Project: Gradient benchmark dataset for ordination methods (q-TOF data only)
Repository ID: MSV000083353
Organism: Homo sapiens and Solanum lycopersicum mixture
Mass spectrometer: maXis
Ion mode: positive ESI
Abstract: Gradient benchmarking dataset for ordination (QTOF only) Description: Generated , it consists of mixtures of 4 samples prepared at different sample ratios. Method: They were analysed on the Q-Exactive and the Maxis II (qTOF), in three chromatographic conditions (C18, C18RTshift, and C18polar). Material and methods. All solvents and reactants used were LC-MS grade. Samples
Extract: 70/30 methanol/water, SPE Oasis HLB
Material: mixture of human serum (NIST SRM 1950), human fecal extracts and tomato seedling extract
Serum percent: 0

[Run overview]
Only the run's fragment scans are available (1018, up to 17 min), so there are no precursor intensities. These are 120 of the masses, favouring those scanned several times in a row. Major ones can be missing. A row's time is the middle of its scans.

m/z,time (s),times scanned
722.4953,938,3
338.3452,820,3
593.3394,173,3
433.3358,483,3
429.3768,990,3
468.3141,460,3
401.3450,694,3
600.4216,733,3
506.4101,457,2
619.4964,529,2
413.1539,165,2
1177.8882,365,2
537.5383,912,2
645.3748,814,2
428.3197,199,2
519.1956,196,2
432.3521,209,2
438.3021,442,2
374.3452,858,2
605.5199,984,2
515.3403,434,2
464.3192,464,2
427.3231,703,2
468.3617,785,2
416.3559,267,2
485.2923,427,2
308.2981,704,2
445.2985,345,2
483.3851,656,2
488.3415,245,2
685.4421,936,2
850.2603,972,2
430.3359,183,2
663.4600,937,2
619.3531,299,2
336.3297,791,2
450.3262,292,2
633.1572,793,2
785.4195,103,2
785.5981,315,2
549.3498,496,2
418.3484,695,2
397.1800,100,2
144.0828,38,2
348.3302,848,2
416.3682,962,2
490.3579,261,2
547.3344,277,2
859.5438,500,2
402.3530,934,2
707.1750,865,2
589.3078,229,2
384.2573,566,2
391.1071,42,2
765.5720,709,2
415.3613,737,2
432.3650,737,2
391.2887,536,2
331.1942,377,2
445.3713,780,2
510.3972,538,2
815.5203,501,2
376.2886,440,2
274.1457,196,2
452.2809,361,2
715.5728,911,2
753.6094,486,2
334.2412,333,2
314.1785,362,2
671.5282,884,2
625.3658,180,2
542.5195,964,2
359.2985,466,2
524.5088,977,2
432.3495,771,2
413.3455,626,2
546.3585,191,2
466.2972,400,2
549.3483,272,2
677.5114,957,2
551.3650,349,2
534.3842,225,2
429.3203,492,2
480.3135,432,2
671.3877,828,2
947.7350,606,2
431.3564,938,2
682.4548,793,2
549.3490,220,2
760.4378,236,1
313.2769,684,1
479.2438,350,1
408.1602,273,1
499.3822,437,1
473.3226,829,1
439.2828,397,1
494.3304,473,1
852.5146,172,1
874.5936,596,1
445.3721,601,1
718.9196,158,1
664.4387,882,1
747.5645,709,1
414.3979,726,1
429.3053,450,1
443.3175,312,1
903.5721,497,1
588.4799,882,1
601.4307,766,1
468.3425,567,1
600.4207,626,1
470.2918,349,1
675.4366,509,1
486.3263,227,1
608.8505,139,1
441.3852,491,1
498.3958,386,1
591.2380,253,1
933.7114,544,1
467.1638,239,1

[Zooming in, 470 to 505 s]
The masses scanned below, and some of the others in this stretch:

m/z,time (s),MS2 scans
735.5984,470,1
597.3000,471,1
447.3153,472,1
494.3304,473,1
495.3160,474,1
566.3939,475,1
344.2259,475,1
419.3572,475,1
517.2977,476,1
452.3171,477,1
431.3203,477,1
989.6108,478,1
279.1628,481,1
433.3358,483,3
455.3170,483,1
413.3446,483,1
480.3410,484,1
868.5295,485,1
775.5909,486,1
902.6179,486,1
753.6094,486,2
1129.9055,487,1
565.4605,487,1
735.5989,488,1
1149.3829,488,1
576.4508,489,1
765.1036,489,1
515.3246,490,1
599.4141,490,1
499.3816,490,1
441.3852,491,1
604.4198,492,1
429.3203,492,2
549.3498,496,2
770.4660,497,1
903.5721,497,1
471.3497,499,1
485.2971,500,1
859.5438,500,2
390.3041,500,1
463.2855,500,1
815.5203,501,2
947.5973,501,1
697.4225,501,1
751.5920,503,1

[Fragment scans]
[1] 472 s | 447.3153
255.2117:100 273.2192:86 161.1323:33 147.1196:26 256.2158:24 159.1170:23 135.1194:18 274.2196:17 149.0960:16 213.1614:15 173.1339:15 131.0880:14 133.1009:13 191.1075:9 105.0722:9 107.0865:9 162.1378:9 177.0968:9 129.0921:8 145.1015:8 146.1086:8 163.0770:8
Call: Composition C27H43O5+; not identified further. A better scan would help confirm this.

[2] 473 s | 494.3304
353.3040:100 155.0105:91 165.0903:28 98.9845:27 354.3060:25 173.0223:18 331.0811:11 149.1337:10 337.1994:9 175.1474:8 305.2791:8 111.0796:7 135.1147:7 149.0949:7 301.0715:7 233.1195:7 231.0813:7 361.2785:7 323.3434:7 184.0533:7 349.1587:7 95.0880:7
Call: Best ion formula, uncertain: C24H49NO7P+.

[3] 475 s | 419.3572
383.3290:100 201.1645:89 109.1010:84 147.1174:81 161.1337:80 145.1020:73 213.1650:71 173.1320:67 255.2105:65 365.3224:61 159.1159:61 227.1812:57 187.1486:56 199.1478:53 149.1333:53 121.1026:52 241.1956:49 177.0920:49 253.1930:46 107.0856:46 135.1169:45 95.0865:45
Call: Composition C27H47O3+; not identified further. Class: Steroids and steroid derivatives.
Possible structures for C27H46O3 [M+H]+ (probability):
  0.36 cholest-5-ene-3beta,7alpha,26-triol, CC(CO)CCCC(C)C1CCC2C3C(O)C=C4CC(O)CCC4(C)C3CCC12C
  0.19 16alpha,27-dihydroxycholesterol, CC(CO)CCCC(C)C1C(O)CC2C3CC=C4CC(O)CCC4(C)C3CCC21C
  0.04 CC(C)=CCCC(C)C1CCC2C3C(O)CC4CC(O)CCC4(C)C3CC(O)C12C
  0.04 CC(CO)CCCC(C)C1CC(O)C2C3CC=C4CC(O)CCC4(C)C3CCC12C
  0.04 CC(O)(CCCCCCO)C1CCC2C3CC=C4CC(O)CCC4(C)C3CCC21C
  0.33 none of these
Fragment ions:
  95.0865 C7H11+
  107.0856 C8H11+
  109.1010 C8H13+
  135.1169 C10H15+
  145.1020 C11H13+
  147.1174 C11H15+
  149.1333 C11H17+
  161.1337 C12H17+
  173.1320 C13H17+
  177.0920 C11H13O2+
  187.1486 C14H19+
  199.1478 C15H19+
  201.1645 C15H21+
  213.1650 C16H21+
  365.3224 C27H41+ loss of 3 H2O

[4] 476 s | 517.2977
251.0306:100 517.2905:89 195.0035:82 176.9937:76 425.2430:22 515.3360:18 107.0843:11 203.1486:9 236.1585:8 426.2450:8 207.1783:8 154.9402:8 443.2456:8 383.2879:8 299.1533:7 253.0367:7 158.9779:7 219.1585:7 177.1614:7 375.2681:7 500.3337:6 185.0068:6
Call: Best ion formula, uncertain: C24H47NaO8P+. A better scan would help confirm this.
Fragment ions:
  176.9937 C3H7NaO5P+
  195.0035 C3H9NaO6P+
  219.1585 C11H23O4+
  251.0306 C6H13NaO7P+
  375.2681 C20H40O4P+ loss of C4H7NaO4
  425.2430 C21H39NaO5P+ loss of C3H8O3
  517.2905 C24H47NaO8P+ (precursor)

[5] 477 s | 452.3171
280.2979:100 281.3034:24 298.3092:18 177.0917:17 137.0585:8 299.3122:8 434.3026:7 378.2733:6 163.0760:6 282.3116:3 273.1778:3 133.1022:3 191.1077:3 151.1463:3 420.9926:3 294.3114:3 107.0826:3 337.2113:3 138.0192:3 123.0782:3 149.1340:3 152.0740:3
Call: Best ion formula, uncertain: C22H47NO6P+.

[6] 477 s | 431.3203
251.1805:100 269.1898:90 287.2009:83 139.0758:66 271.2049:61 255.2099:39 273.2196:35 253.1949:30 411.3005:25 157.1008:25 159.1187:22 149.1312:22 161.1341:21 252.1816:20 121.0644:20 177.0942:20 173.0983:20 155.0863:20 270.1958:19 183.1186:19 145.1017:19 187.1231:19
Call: Composition C27H43O4+; not identified further. A better scan would help confirm this.

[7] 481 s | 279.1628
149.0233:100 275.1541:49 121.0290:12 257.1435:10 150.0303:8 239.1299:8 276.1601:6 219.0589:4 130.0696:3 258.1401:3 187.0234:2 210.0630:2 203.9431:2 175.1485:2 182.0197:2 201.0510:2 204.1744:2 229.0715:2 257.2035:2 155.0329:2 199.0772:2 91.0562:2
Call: Likely formula C16H22O4 ([M+H]+, ion C16H23O4+). Class: Benzene and substituted derivatives.
Possible structures for C16H22O4 [M+H]+ (probability):
  0.08 Octyl hydrogen phthalate, CCCCCCCCOC(=O)c1ccccc1C(=O)O
  0.06 Dibutyl phthalate, CCCCOC(=O)c1ccccc1C(=O)OCCCC
  0.86 none of these
Fragment ions:
  121.0290 C7H5O2+ loss of C9H18O2
  149.0233 C8H5O3+ loss of C8H18O

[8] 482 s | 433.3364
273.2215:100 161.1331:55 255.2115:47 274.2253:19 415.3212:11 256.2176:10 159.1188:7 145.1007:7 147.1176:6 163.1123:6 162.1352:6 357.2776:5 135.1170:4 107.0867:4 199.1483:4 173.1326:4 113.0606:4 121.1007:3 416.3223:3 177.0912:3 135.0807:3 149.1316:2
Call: Tentatively Barbourgenin, CC1C2C(CC3C4CCC5CC(O)CCC5(C)C4CCC32C)OC12CCC(CO)CO2 or a related isomer (C27H44O4, [M+H]+).
Fragment ions:
  135.1170 C10H15+
  145.1007 C11H13+
  147.1176 C11H15+
  161.1331 C12H17+
  163.1123 C11H15O+
  255.2115 C19H27+ loss of C8H18O4
  273.2215 C19H29O+ loss of C8H16O3
  415.3212 C27H43O3+ loss of H2O

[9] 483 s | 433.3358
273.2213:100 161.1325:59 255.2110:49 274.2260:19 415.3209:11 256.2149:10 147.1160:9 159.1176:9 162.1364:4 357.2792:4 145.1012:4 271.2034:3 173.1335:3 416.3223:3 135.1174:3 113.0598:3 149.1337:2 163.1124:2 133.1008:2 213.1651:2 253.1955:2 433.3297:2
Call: Tentatively Barbourgenin, CC1C2C(CC3C4CCC5CC(O)CCC5(C)C4CCC32C)OC12CCC(CO)CO2 or a related isomer (C27H44O4, [M+H]+).
Fragment ions:
  159.1176 C12H15+
  161.1325 C12H17+
  255.2110 C19H27+ loss of C8H18O4
  273.2213 C19H29O+ loss of C8H16O3
  415.3209 C27H43O3+ loss of H2O
  433.3297 C27H45O4+ (precursor)

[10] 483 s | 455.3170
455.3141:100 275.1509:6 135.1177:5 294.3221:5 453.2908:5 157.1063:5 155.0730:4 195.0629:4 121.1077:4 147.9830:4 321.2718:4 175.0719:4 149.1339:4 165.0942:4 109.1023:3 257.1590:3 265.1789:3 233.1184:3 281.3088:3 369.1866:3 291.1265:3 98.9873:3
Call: Elutes with scan 8, and the two masses fit one molecule, C27H44O4, as [M+H]+ there and [M+Na]+ here. Without that clue: Best ion formula, uncertain: C29H43O4+. A better scan would help confirm this.

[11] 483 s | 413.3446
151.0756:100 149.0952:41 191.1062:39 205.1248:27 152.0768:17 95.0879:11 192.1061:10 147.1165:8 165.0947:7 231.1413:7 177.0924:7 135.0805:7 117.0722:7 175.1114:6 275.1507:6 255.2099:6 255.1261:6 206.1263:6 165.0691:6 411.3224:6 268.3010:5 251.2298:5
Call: Best ion formula, uncertain: C28H45O2+.
Possible structures for C28H44O2 [M+H]+ (probability):
  0.21 CC(C)=CCCC(C)CCCC(C)=CCCC1(C)CCc2cc(O)c(C)c(C)c2O1
  0.79 none of these
Fragment ions:
  135.0805 C9H11O+
  147.1165 C11H15+
  151.0756 C9H11O2+
  175.1114 C12H15O+
  177.0924 C11H13O2+
  191.1062 C12H15O2+

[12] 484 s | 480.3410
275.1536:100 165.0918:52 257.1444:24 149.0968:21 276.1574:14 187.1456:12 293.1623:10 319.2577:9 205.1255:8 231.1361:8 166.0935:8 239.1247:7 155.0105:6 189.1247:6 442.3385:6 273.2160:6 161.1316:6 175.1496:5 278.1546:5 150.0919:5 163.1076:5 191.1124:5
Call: Small ions: 165.0918 C10H13O2+, 163.1076 C6H15N2O3+, 150.0919 C9H12NO+, 149.0968 C10H13O+.

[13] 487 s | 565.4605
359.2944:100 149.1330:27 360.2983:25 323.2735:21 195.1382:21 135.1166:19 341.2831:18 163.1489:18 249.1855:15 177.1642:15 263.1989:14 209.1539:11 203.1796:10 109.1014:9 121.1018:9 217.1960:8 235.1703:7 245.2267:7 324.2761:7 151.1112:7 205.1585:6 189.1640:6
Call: Small ions: 163.1489 C12H19+, 149.1330 C11H17+, 135.1166 C10H15+, 121.1018 C9H13+, 109.1014 C8H13+.

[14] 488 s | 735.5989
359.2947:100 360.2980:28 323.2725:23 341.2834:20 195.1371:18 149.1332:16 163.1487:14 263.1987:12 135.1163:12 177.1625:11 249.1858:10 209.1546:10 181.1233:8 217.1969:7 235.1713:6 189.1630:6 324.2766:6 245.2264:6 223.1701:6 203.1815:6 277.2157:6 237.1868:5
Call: Tentatively CC(CCC(=O)OC1CCC2(C)C(CCC3C2CCC2(C)C(C(C)CCC(=O)O)CCC32)C1)C1CCC2C3CCC4CC(O)CCC4(C)C3CCC12C or a related isomer (C48H78O5, [M+H]+). Class: Steroids and steroid derivatives.
Possible structures for C48H78O5 [M+H]+ (probability):
  0.25 CC(CCC(=O)OC1CCC2(C)C(CCC3C2CCC2(C)C(C(C)CCC(=O)O)CCC32)C1)C1CCC2C3CCC4CC(O)CCC4(C)C3CCC12C
  0.04 CC(CCC(=O)OC(=O)CCC(C)C1CCC2C3CCC4CC(O)CCC4(C)C3CCC12C)C1CCC2C3CCC4CC(O)CCC4(C)C3CCC12C
  0.71 none of these
Fragment ions:
  135.1163 C10H15+
  149.1332 C11H17+
  163.1487 C12H19+
  181.1233 C11H17O2+
  209.1546 C13H21O2+
  223.1701 C14H23O2+
  245.2264 C18H29+
  249.1858 C16H25O2+
  277.2157 C18H29O2+
  323.2725 C24H35+
  341.2834 C24H37O+
  359.2947 C24H39O2+

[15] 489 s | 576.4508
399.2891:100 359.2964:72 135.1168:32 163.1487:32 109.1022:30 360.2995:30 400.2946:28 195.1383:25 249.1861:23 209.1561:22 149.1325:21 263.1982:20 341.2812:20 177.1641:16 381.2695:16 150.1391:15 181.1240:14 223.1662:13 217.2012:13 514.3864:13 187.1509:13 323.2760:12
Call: Small ions: 163.1487 C12H19+, 149.1325 C11H17+, 135.1168 C10H15+, 109.1022 C8H13+.

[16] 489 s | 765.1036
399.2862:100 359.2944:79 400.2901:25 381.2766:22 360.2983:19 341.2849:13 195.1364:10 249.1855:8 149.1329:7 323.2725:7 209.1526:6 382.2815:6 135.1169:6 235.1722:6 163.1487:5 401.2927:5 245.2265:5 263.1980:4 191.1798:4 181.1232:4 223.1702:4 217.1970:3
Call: Small ions: 163.1487 C12H19+, 149.1329 C11H17+, 135.1169 C10H15+.

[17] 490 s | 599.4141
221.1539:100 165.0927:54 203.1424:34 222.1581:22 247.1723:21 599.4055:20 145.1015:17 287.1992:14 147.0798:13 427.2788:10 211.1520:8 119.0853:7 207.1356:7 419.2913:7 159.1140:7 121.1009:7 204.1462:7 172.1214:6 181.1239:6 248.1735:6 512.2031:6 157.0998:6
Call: Small ions: 145.1015 C11H13+, 121.1009 C9H13+, 119.0853 C9H11+.

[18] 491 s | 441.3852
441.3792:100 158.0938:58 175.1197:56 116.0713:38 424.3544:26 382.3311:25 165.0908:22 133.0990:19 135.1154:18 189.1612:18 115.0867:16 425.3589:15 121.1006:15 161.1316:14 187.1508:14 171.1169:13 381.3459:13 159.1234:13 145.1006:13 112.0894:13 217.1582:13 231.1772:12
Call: Tentatively CCCCCCCCCCCCCCCCCC(=O)NC(CCCN=C(N)N)C(=O)O or a related isomer (C24H48N4O3, [M+H]+). Class: Carboxylic acids and derivatives.
Possible structures for C24H48N4O3 [M+H]+ (probability):
  0.23 CCCCCCCCCCCCCCCCCC(=O)NC(CCCN=C(N)N)C(=O)O
  0.77 none of these
Fragment ions:
  115.0867 C5H11N2O+
  116.0713 C5H10NO2+
  121.1006 C9H13+
  145.1006 C11H13+
  159.1234 C6H15N4O+
  165.0908 C10H13O2+
  171.1169 C13H15+
  175.1197 C6H15N4O2+
  189.1612 C9H21N2O2+
  424.3544 C24H46N3O3+ loss of NH3
  441.3792 C24H49N4O3+ (precursor)

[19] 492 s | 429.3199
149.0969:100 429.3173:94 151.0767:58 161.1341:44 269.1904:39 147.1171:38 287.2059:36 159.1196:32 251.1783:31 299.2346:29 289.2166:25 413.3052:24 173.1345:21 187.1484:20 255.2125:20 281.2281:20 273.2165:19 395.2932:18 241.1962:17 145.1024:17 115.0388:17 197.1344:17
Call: Small ions: 149.0969 C10H13O+, 147.1171 C11H15+, 115.0388 C5H7O3+.

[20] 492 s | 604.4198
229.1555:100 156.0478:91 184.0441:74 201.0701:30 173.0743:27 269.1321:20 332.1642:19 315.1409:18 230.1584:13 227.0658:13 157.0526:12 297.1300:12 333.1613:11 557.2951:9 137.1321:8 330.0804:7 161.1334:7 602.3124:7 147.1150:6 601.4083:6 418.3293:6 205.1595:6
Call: Small ions: 161.1334 C12H17+, 137.1321 C10H17+.

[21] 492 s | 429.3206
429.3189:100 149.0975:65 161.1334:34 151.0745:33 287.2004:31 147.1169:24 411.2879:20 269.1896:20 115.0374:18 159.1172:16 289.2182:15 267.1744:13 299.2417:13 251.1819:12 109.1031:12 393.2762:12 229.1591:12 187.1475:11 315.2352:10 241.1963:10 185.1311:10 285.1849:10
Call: Small ions: 161.1334 C12H17+, 159.1172 C12H15+, 147.1169 C11H15+.

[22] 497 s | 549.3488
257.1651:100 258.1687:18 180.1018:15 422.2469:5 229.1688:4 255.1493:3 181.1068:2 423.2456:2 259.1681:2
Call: Tentative formulas, best first: C32H45N4O4+ 0.11.

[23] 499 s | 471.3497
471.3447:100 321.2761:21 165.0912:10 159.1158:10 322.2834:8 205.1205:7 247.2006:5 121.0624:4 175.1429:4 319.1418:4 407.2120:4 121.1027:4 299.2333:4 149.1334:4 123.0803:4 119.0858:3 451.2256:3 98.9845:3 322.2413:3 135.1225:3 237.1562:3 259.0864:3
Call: Small ions: 149.1334 C11H17+, 119.0858 C9H11+.

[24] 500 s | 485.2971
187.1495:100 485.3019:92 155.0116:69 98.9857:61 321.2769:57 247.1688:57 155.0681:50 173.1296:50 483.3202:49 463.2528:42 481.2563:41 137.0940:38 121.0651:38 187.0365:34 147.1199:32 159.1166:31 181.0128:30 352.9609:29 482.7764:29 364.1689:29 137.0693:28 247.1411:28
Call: Small ions: 159.1166 C12H15+, 121.0651 C8H9O+.

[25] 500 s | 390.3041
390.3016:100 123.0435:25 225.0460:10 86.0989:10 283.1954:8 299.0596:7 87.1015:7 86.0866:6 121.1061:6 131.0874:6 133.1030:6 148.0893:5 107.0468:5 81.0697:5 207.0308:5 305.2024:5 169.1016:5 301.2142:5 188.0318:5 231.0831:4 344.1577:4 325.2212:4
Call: Best ion formula, uncertain: C24H40NO3+.

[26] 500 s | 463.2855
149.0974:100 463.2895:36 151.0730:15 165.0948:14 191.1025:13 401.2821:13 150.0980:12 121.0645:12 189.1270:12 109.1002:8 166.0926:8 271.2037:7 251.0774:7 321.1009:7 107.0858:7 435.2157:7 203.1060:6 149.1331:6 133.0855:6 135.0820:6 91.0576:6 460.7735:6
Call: Tentatively CCCCCC=CCC=CCCCCCCCC(=O)OCC(O)COP(=O)(O)OCC or a related isomer (C23H43O7P, [M+H]+). Class: Glycerophospholipids. A better scan would help confirm this.
Possible structures for C23H43O7P [M+H]+ (probability):
  0.37 CCCCCC=CCC=CCCCCCCCC(=O)OCC(O)COP(=O)(O)OCC
  0.05 CCCCCC=CCC=CCCCCCCCC(=O)OC(CO)COP(=O)(O)OCC (in silico)
  0.58 none of these
Fragment ions:
  107.0858 C8H11+
  121.0645 C8H9O+
  133.0855 C6H13O3+
  149.0974 C10H13O+
  149.1331 C11H17+
  189.1270 C13H17O+
  401.2821 C22H42O4P+ loss of CH2O3

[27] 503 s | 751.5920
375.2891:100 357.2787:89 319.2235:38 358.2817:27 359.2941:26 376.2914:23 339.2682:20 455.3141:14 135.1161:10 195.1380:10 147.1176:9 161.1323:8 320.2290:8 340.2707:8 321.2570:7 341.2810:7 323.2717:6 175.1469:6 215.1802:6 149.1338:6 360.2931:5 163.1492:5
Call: Likely formula C48H78O6 ([M+H]+, ion C48H79O6+). A better scan would help confirm this.
Possible structures for C48H78O6 [M+H]+ (probability):
  0.09 CC(CCC(=O)O)C1CCC2C3CCC4CC(OC(=O)CCC(C)C5CCC6C7CC(O)C8CC(O)CCC8(C)C7CCC56C)CCC4(C)C3CCC12C
  0.06 CC(CCC(=O)OC1CCC2(C)C(CCC3C2CC(O)C2(C)C(C(C)CCC(=O)O)CCC32)C1)C1CCC2C3CCC4CC(O)CCC4(C)C3CCC12C
  0.05 CC(CCC(=O)O)C1CCC2C3CCC4CC(OC(=O)CCC(C)C5CCC6C7CCC8CC(O)CCC8(C)C7CC(O)C56C)CCC4(C)C3CCC12C
  0.05 CC(CCC(=O)OC1CCC2(C)C(C1)CC(O)C1C2CCC2(C)C(C(C)CCC(=O)O)CCC12)C1CCC2C3CCC4CC(O)CCC4(C)C3CCC12C (in silico)
  0.04 CC(CCC(=O)O)C1CCC2C3CCC4CC(OC(=O)CCC(C)C5CCC6C7C(O)CC8CC(O)CCC8(C)C7CCC56C)CCC4(C)C3CCC12C
  0.71 none of these
Fragment ions:
  147.1176 C11H15+
  149.1338 C11H17+
  161.1323 C12H17+
  163.1492 C12H19+
  195.1380 C12H19O2+
  215.1802 C16H23+
  321.2570 C24H33+
  339.2682 C24H35O+
  357.2787 C24H37O2+
  359.2941 C24H39O2+
  375.2891 C24H39O3+

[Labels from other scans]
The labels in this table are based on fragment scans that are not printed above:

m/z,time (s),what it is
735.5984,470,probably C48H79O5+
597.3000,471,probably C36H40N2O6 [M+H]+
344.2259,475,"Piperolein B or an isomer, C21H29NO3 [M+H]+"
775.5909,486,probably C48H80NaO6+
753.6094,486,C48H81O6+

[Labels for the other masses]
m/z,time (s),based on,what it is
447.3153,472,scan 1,probably C27H43O5+
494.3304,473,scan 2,tentatively C24H49NO7P+
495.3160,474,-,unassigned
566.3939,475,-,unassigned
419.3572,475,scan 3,C27H47O3+
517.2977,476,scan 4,tentatively C24H47NaO8P+
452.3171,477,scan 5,tentatively C22H47NO6P+
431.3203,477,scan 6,probably C27H43O4+
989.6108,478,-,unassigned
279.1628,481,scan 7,probably C16H22O4 [M+H]+
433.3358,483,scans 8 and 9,"tentatively Barbourgenin or an isomer, C27H44O4 [M+H]+"
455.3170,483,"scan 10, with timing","tentatively C29H43O4+, though it may just be [M+Na]+ of the molecule that gives 433.3358 (tentatively Barbourgenin or an isomer)"
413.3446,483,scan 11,tentatively C28H45O2+
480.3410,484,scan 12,unassigned
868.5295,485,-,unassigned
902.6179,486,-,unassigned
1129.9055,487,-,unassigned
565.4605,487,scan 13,unassigned
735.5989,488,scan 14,"tentatively CC(CCC(=O)OC1CCC2(C)C(CCC3C2CCC2(C)C(C(C)CCC(=O)O)CCC32)C1)C1CCC2C3CCC4CC(O)CCC4(C)C3CCC12C or an isomer, C48H78O5 [M+H]+"
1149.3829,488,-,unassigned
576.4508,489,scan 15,unassigned
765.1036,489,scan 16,unassigned
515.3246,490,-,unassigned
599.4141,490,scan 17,unassigned
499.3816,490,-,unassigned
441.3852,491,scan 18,"tentatively CCCCCCCCCCCCCCCCCC(=O)NC(CCCN=C(N)N)C(=O)O or an isomer, C24H48N4O3 [M+H]+"
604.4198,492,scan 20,unassigned
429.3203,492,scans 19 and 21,unassigned
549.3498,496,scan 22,unassigned
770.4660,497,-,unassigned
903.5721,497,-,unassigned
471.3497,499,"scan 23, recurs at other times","unassigned (perhaps background, or a peak's tail)"
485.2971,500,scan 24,unassigned
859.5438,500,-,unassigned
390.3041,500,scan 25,tentatively C24H40NO3+
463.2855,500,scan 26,"tentatively CCCCCC=CCC=CCCCCCCCC(=O)OCC(O)COP(=O)(O)OCC or an isomer, C23H43O7P [M+H]+"
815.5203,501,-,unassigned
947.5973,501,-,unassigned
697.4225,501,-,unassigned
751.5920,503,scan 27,probably C48H78O6 [M+H]+